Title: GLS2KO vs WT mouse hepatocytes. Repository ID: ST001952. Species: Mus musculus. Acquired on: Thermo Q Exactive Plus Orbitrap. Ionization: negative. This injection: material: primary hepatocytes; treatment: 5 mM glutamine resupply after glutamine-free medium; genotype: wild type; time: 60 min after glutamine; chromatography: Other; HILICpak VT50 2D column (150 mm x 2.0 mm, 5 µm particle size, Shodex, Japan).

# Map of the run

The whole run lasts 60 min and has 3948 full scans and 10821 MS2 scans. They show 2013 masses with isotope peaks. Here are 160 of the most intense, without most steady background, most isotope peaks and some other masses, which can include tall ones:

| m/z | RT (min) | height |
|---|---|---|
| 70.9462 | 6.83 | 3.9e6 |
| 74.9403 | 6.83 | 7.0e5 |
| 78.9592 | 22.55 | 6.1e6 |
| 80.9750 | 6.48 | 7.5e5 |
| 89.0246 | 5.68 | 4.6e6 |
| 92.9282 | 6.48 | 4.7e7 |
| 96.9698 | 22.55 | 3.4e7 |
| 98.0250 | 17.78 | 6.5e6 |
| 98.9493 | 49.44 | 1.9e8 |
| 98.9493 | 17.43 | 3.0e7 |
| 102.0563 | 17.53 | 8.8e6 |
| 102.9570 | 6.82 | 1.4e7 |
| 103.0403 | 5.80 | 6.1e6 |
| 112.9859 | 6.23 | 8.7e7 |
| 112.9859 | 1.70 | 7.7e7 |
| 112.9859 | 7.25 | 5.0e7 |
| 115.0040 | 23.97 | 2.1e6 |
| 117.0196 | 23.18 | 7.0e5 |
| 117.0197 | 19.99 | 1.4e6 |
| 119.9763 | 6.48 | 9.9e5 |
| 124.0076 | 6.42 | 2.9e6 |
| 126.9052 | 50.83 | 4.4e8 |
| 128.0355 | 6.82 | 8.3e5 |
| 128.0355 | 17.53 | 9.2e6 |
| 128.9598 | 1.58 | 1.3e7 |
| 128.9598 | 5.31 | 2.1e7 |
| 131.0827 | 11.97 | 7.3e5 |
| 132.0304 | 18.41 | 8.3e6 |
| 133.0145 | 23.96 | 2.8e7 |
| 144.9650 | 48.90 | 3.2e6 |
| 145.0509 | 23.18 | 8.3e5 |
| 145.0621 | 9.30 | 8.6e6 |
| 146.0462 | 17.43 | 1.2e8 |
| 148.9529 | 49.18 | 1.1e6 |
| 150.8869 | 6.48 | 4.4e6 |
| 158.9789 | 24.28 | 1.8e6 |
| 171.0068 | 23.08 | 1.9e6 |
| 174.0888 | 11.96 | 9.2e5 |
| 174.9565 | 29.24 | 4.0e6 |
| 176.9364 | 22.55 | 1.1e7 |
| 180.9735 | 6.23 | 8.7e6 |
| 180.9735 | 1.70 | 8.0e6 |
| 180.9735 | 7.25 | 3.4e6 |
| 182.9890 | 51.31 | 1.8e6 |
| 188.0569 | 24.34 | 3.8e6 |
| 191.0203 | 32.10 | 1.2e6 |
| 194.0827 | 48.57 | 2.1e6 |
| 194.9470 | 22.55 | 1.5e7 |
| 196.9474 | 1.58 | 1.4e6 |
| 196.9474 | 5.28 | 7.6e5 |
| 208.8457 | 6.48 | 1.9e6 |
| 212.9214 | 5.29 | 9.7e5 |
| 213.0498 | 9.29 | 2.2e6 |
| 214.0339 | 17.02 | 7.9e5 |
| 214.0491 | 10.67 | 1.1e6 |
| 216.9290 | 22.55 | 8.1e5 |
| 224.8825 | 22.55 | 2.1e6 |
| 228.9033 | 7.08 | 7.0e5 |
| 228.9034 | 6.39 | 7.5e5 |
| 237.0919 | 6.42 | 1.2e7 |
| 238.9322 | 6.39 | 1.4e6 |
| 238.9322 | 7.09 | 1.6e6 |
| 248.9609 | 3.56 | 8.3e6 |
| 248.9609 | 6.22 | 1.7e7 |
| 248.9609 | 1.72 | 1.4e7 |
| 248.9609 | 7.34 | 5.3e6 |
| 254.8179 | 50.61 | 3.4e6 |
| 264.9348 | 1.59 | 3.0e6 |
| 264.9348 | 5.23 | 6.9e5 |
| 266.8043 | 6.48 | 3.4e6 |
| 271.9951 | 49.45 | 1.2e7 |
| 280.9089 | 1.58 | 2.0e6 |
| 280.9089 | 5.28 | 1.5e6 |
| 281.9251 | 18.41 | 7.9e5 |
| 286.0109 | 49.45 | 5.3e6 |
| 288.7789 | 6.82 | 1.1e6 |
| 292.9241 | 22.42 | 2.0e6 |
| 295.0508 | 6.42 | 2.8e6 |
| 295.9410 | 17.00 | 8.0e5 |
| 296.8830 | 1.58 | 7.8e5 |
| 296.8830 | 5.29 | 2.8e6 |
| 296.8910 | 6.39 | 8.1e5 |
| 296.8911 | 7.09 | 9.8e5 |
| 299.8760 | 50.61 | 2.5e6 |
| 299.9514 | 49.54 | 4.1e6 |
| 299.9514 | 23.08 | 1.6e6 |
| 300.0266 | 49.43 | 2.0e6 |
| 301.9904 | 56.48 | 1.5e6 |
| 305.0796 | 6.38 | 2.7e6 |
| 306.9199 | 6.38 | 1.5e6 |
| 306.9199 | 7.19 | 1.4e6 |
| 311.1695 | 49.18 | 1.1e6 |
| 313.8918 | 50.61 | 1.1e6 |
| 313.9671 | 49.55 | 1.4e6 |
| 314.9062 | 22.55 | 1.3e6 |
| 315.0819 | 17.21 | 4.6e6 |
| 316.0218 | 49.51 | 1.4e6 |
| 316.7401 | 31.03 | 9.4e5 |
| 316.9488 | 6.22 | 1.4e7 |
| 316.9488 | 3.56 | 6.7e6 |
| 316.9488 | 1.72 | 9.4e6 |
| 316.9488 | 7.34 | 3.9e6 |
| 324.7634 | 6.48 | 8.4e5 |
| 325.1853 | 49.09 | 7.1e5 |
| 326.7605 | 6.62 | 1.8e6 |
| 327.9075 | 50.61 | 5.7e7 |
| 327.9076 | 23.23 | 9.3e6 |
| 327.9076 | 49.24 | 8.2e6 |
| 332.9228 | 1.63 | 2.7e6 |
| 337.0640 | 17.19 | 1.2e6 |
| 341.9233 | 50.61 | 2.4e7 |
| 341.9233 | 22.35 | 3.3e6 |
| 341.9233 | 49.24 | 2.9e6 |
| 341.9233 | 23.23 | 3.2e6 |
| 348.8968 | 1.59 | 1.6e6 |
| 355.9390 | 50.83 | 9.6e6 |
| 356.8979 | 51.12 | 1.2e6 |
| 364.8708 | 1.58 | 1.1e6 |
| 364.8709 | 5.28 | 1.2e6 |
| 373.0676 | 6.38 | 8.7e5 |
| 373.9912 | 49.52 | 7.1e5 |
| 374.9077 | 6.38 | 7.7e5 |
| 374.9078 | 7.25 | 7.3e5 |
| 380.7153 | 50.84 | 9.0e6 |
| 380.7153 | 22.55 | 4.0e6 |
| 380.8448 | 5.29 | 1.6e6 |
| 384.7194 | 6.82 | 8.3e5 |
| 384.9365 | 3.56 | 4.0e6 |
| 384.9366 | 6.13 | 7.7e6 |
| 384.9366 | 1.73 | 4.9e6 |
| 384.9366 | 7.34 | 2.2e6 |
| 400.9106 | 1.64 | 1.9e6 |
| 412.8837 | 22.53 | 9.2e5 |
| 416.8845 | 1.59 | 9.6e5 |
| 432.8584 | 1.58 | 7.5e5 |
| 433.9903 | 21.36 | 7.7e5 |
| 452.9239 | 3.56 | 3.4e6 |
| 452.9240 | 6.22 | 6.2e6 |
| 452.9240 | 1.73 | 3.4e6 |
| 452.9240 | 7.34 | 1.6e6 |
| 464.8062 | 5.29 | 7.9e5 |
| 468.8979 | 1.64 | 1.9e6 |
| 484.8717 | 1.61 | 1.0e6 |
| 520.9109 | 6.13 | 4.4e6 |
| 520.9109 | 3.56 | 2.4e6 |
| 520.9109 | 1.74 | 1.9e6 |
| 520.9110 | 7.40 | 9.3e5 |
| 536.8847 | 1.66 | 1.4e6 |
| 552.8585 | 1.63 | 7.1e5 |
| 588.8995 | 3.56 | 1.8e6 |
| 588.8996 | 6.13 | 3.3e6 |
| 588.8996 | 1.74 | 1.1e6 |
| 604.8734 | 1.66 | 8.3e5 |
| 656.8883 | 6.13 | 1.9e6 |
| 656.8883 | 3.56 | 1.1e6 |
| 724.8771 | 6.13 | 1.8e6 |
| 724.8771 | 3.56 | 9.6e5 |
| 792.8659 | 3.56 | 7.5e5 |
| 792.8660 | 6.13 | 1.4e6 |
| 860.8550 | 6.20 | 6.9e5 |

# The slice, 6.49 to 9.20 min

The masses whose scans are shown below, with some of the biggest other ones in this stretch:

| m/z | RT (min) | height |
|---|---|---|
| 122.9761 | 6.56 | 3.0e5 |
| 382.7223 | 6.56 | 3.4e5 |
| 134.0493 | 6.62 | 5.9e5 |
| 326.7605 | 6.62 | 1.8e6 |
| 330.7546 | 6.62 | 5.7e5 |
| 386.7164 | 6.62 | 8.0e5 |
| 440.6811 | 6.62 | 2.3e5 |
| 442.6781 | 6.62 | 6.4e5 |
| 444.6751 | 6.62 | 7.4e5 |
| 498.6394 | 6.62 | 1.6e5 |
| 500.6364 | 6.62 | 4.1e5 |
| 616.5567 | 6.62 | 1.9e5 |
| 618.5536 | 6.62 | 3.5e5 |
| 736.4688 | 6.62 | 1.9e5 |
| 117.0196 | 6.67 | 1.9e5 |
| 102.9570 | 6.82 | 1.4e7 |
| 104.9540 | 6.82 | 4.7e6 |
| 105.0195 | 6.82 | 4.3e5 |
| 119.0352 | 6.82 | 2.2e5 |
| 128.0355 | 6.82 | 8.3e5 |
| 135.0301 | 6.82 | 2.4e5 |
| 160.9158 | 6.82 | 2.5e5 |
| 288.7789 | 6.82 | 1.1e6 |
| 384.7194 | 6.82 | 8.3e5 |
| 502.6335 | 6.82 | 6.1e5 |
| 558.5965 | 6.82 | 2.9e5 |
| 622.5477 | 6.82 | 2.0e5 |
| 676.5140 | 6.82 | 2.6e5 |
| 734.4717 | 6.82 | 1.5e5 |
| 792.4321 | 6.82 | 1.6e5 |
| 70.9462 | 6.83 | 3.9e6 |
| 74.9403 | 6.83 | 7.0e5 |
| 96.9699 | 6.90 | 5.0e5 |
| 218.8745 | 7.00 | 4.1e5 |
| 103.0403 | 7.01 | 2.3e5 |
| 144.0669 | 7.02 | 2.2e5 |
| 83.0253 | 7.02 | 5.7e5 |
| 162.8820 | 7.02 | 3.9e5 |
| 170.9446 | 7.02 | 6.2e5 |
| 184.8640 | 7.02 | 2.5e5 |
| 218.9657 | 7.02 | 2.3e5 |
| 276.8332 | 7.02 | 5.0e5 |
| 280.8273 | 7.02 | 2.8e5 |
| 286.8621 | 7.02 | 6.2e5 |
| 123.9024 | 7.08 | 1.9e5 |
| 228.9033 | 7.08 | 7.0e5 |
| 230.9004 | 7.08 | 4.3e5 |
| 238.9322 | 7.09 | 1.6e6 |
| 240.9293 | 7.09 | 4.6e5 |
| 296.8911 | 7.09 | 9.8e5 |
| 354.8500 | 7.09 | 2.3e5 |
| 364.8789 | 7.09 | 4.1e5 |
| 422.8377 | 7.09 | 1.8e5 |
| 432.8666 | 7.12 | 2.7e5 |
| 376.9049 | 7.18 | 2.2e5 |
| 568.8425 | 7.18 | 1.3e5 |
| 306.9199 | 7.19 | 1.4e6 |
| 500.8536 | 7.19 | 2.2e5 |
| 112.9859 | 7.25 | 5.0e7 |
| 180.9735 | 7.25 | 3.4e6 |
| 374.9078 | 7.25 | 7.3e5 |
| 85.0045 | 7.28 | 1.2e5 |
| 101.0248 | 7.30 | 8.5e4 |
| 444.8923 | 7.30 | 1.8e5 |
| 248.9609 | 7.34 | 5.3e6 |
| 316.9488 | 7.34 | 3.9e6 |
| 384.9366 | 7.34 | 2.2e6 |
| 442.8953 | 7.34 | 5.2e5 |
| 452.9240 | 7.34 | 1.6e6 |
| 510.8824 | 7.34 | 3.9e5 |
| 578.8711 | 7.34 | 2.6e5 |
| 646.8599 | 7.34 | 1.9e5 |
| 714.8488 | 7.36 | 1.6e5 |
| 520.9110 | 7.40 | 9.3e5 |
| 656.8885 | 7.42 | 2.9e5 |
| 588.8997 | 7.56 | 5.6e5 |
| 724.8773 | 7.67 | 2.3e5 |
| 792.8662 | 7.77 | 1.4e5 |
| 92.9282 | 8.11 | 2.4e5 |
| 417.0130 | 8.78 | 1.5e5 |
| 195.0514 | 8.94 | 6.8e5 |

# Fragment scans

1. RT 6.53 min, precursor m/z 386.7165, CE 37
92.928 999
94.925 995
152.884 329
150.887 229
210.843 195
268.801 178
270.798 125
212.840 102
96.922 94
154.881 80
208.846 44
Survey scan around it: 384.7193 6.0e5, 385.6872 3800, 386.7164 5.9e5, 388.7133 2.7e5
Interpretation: Likely inorganic or metal-containing ion. (p = 0.80)

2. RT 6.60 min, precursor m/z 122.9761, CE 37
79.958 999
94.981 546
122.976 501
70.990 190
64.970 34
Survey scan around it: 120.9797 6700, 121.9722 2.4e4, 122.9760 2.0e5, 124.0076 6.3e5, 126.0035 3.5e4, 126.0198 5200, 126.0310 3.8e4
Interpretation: Ion C2H3O4S-, likely [M-H]- of C2H4O4S; structure open. (p = 0.98). Class: Organic sulfonic acids and derivatives.
Chance of each structure for C2H4O4S [M-H]-:
Sulfoacetaldehyde, O=CCS(=O)(=O)O: 48%
oxirane-2-sulfonic acid, O=S(=O)(O)C1CO1: 4%
something else: 48%
Annotated peaks:
m/z 94.981 CH3O3S- (loss of CO)
m/z 122.976 precursor

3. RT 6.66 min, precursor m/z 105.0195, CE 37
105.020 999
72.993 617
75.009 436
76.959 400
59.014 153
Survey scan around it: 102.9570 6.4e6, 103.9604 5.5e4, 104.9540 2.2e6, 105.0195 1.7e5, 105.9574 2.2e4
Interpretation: The ion is C3H5O4-. (p = 1.00).
Annotated peaks:
m/z 59.014 C2H3O2- (loss of CH2O2)
m/z 72.993 C2HO3- (loss of CH4O)
m/z 75.009 C2H3O3- (loss of CH2O)
m/z 105.020 precursor

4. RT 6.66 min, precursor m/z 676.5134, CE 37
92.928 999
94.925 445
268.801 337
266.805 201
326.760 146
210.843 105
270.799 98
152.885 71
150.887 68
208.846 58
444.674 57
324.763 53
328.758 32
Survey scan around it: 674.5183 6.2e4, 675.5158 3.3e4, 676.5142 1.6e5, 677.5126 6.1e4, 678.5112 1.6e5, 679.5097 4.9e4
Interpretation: Likely inorganic or metal-containing ion. (p = 0.80)

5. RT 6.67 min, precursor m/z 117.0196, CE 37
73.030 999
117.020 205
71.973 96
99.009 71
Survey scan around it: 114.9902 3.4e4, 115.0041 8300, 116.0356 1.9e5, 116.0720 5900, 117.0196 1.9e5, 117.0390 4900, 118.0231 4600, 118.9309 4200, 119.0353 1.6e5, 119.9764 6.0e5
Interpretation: Ion C4H5O4-, likely [M-H]- of C4H6O4; structure open. (p = 0.92).
Chance of each structure for C4H6O4 [M-H]-:
Succinic acid, O=C(O)CCC(=O)O: 8%
CC(O)C(=O)C(=O)O: 7%
Methylmalonic acid, CC(C(=O)O)C(=O)O: 3%
something else: 82%
Annotated peaks:
m/z 73.030 C3H5O2- (loss of CO2)
m/z 99.009 C4H3O3- (loss of H2O)
m/z 117.020 precursor

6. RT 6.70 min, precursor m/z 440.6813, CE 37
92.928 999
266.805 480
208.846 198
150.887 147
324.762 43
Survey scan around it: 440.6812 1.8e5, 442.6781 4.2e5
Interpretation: Likely inorganic or metal-containing ion. (p = 0.80)

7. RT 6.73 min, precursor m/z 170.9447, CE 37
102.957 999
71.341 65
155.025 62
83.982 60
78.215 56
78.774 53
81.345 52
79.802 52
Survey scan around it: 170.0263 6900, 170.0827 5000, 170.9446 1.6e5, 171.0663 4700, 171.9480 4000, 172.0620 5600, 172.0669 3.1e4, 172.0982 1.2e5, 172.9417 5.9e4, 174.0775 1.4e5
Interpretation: Probably not a sample metabolite as such: salt cluster ion, C2H2O4ClNa2-. A better scan would help confirm this. (p = 0.93)

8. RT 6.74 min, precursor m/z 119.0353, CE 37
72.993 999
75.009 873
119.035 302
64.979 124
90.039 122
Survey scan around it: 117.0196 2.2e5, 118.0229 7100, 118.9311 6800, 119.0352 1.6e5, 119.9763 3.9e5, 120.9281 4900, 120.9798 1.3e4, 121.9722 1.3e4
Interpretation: The ion is C4H7O4-. (p = 1.00).
Annotated peaks:
m/z 72.993 C2HO3- (loss of C2H6O)
m/z 75.009 C2H3O3- (loss of C2H4O)
m/z 119.035 precursor

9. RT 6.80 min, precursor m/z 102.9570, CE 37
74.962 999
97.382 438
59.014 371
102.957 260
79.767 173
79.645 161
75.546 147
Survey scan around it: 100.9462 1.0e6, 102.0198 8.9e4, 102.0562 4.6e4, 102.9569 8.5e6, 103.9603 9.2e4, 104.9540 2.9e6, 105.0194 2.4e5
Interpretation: Likely inorganic or metal-containing ion. A better scan would help confirm this. (p = 0.78)

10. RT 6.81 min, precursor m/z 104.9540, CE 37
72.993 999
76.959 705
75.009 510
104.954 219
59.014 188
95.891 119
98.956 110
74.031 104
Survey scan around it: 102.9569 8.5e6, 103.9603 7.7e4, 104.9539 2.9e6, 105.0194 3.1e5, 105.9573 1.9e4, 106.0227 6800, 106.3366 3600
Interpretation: Mass differences fit CO to 76.959.

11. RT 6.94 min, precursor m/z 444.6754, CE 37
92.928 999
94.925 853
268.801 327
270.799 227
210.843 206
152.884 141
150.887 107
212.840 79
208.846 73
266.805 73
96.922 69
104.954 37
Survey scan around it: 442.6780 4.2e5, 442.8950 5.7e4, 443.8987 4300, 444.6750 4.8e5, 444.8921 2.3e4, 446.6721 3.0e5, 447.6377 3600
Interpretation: Likely inorganic or metal-containing ion. (p = 0.80)

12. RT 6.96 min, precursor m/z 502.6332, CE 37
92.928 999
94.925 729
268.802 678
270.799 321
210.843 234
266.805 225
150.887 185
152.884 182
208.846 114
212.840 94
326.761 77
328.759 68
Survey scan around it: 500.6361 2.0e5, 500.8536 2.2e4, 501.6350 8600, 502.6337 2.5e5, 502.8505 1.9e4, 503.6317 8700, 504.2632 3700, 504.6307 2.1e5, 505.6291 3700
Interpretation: Likely inorganic or metal-containing ion. (p = 0.80)

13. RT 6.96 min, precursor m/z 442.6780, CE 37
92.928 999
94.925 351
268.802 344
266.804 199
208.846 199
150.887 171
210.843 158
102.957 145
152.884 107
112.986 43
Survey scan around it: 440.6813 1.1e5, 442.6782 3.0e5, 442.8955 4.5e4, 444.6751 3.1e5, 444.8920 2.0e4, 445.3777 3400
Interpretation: Likely inorganic or metal-containing ion. (p = 0.80)

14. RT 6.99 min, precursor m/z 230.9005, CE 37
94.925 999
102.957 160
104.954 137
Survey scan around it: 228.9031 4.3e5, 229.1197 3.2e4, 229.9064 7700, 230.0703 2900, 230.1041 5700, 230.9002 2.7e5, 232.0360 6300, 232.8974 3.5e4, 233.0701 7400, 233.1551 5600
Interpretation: Likely inorganic or metal-containing ion. (p = 0.80)

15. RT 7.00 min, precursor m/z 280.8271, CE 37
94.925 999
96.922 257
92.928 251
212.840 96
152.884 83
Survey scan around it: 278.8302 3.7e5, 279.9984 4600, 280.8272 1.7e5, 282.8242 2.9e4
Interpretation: Likely inorganic or metal-containing ion. (p = 0.80)

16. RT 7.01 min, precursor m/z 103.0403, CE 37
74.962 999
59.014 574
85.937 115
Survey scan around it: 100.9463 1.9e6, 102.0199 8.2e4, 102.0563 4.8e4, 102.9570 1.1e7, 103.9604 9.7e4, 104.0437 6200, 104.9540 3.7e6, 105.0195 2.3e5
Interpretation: The ion is C4H7O3-. Some main peaks are unassigned, so the spectrum may be mixed. The spectrum may be mixed.

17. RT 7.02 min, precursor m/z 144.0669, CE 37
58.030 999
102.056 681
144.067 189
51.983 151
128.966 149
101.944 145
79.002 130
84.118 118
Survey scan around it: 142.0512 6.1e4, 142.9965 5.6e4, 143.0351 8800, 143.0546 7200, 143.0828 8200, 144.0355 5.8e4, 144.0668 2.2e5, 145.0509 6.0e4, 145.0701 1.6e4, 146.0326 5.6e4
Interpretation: [M-H]- of C6H11NO3; best candidate, uncertain: 4-acetamidobutanoate, CC(=O)NCCCC(=O)O. (p = 0.61). Class: Carboxylic acids and derivatives.
Chance of each structure for C6H11NO3 [M-H]-:
4-acetamidobutanoate, CC(=O)NCCCC(=O)O: 61%
2-acetamidobutanoic acid, CCC(NC(C)=O)C(=O)O: 8%
something else: 31%
Annotated peaks:
m/z 58.030 C2H4NO- (loss of C4H6O2)
m/z 102.056 C4H8NO2- (loss of C2H2O)
m/z 144.067 precursor

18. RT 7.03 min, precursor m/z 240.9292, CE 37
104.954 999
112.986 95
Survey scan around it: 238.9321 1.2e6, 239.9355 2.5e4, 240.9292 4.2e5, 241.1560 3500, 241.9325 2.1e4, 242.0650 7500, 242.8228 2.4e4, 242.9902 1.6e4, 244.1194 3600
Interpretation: Likely inorganic or metal-containing ion. (p = 0.65)

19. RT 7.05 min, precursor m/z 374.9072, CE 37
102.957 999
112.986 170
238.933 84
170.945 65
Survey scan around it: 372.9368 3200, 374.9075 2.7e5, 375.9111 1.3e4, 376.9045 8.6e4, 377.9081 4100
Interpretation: Probably not a sample metabolite as such: salt cluster ion, C5H5O10ClNa5-. (p = 0.97)

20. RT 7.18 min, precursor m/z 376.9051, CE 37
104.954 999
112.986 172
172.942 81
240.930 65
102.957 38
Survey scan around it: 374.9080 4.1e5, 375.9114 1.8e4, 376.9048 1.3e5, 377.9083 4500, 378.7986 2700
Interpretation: Likely inorganic or metal-containing ion. (p = 0.80)

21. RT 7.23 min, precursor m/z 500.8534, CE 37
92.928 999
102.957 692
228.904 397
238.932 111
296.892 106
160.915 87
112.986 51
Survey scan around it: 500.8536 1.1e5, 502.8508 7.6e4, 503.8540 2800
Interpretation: Likely inorganic or metal-containing ion. (p = 0.80)

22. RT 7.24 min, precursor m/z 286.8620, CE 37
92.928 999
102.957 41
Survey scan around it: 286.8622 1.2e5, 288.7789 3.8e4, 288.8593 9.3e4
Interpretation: Likely inorganic or metal-containing ion. (p = 0.65)

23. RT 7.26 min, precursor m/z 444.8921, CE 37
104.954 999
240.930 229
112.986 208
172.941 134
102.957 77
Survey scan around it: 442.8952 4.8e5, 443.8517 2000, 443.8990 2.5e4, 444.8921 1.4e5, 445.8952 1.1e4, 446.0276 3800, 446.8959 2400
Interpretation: Likely inorganic or metal-containing ion. (p = 0.80)

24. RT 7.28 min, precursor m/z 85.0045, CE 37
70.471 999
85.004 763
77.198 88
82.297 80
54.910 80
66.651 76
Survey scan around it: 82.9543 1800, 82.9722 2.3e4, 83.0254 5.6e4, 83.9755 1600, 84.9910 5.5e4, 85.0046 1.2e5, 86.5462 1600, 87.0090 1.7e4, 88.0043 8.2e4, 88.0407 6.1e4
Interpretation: The ion is C2HN2O2-. A better scan would help confirm this. Some main peaks are unassigned, so the spectrum may be mixed.

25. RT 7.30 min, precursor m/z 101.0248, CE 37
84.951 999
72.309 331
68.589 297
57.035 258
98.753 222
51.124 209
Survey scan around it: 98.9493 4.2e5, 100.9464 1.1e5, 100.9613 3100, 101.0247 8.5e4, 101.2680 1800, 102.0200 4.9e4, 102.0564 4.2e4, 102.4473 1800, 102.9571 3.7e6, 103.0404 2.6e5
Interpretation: Ion C4H5O3-, likely [M-H]- of C4H6O3; structure open. The spectrum may be mixed.

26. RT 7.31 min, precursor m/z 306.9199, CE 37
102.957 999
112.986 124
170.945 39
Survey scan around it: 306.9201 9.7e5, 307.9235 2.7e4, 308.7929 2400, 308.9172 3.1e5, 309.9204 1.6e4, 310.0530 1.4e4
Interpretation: Likely inorganic or metal-containing ion. (p = 0.80)

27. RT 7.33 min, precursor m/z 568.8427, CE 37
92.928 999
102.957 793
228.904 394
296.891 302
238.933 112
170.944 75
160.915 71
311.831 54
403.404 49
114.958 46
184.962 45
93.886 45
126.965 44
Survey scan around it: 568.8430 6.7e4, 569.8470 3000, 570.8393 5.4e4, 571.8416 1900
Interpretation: Likely inorganic or metal-containing ion. (p = 0.80)

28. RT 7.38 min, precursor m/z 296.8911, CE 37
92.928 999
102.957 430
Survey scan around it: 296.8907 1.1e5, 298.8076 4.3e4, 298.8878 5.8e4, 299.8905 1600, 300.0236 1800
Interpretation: Likely inorganic or metal-containing ion. (p = 0.65)

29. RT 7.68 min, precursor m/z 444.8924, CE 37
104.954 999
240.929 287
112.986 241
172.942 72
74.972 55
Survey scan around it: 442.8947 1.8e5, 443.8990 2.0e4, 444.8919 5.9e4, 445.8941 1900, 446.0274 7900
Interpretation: Likely inorganic or metal-containing ion. (p = 0.80)

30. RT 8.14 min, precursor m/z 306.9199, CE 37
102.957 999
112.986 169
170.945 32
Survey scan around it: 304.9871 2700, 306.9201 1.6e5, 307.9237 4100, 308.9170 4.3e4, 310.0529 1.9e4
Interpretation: Likely inorganic or metal-containing ion. A better scan would help confirm this. (p = 0.78)

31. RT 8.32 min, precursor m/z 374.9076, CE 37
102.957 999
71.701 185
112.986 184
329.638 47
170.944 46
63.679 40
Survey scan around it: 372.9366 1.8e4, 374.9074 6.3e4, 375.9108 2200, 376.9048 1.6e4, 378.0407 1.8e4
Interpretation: Probably not a sample metabolite as such: salt cluster ion, C5H5O10ClNa5-. (p = 0.97)

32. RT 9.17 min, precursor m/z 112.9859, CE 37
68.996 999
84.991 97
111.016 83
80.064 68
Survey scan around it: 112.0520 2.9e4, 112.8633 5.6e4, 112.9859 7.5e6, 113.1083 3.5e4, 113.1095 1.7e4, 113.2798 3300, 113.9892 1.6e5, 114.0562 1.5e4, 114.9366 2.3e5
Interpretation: Ion C2F3O2-, likely [M-H]- of C2HF3O2; structure open. (p = 0.99). Class: Carboxylic acids and derivatives.
Chance of each structure for C2HF3O2 [M-H]-:
Trifluoroacetic acid, O=C(O)C(F)(F)F: 49%
2,2-difluoro-2-hydroxyacetyl fluoride, O=C(F)C(O)(F)F: 16%
something else: 35%
Annotated peaks:
m/z 68.996 CF3- (loss of CO2)
m/z 84.991 CF3O- (loss of CO)

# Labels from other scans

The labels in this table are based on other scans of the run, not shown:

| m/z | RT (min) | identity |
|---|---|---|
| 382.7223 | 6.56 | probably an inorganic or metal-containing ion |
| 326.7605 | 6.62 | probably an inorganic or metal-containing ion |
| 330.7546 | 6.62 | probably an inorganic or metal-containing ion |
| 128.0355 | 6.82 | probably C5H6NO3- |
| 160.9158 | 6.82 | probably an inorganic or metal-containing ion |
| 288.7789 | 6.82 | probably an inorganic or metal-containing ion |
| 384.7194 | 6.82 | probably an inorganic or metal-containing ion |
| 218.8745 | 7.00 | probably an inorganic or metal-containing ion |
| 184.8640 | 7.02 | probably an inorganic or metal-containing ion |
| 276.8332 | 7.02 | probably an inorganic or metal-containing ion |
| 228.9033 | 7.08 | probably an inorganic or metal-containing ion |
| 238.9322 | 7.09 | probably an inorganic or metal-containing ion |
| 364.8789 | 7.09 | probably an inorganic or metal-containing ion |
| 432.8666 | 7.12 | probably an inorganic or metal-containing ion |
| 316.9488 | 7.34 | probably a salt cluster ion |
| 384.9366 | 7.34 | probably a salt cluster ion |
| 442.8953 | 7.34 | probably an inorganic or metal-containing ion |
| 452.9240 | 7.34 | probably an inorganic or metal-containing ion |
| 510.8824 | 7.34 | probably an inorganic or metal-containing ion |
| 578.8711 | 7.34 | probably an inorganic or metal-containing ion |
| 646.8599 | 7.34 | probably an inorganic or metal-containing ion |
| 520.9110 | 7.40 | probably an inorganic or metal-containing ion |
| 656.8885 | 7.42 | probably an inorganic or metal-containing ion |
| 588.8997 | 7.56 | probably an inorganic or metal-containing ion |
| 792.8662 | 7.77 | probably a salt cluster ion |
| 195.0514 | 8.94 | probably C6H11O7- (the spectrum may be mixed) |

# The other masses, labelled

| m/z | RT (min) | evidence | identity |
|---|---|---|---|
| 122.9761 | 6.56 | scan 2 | probably C2H4O4S [M-H]- |
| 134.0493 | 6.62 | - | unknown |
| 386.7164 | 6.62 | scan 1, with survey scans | probably an isotope peak of 384.7194 |
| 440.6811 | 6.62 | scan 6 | probably an inorganic or metal-containing ion |
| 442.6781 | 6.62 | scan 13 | probably an inorganic or metal-containing ion |
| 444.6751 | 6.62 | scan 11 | probably an inorganic or metal-containing ion |
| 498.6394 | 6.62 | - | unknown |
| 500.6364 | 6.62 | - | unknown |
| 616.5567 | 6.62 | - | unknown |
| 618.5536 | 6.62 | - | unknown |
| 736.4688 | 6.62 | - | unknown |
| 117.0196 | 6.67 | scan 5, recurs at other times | probably C4H6O4 [M-H]- (perhaps background, or a peak's tail) |
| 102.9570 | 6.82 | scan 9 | probably an inorganic or metal-containing ion |
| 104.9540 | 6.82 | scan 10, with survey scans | probably an isotope peak of 102.9570 |
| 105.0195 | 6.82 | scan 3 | C3H5O4- |
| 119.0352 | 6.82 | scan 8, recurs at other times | C4H7O4- (perhaps background, or a peak's tail) |
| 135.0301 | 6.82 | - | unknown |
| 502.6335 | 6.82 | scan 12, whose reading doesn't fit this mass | unknown |
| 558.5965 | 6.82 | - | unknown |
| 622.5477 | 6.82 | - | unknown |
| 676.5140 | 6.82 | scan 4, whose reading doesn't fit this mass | unknown |
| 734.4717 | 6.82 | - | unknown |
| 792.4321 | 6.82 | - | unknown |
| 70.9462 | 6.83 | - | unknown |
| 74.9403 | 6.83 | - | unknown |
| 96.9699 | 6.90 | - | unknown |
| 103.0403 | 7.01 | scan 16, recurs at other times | probably C4H7O3- (the spectrum may be mixed) (perhaps background, or a peak's tail) |
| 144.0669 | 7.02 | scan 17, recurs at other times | tentatively 4-acetamidobutanoate, C6H11NO3 [M-H]- (perhaps background, or a peak's tail) |
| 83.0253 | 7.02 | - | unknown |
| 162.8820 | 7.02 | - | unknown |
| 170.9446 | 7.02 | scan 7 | probably a salt cluster ion |
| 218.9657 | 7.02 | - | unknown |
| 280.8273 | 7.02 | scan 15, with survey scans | probably an isotope peak of 278.8303 |
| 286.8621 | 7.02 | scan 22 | probably an inorganic or metal-containing ion |
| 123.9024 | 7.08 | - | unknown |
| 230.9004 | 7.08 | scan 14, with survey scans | probably an isotope peak of 228.9033 |
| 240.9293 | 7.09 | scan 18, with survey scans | probably an isotope peak of 238.9322 |
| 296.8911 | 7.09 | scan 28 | probably an inorganic or metal-containing ion |
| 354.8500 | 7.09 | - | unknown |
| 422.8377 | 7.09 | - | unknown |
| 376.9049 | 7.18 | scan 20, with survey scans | probably an isotope peak of 374.9078 |
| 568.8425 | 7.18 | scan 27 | probably an inorganic or metal-containing ion |
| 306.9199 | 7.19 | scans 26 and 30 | probably an inorganic or metal-containing ion |
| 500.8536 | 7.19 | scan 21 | probably an inorganic or metal-containing ion |
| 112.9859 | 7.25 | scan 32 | probably C2HF3O2 [M-H]- |
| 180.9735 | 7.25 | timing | probably [M-H+HCOONa]- of the molecule that gives 112.9859 (C2HF3O2) |
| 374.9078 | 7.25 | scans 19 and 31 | probably a salt cluster ion |
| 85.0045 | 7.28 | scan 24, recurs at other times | probably C2HN2O2- (the spectrum may be mixed) (perhaps background, or a peak's tail) |
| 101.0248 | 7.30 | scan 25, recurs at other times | probably C4H6O3 [M-H]- (the spectrum may be mixed) (perhaps background, or a peak's tail) |
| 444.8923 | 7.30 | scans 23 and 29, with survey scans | probably an isotope peak of 442.8953 |
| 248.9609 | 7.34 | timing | probably [2M+Na-2H]- of the molecule that gives 112.9859 (C2HF3O2) |
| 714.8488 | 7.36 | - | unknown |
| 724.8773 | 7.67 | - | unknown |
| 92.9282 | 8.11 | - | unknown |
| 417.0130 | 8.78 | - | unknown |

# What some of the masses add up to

- At 7.25 min, 3 masses probably come from one molecule, C2HF3O2: 112.9859 [M-H]-, 180.9735 [M-H+HCOONa]- and 248.9609 [2M+Na-2H]-.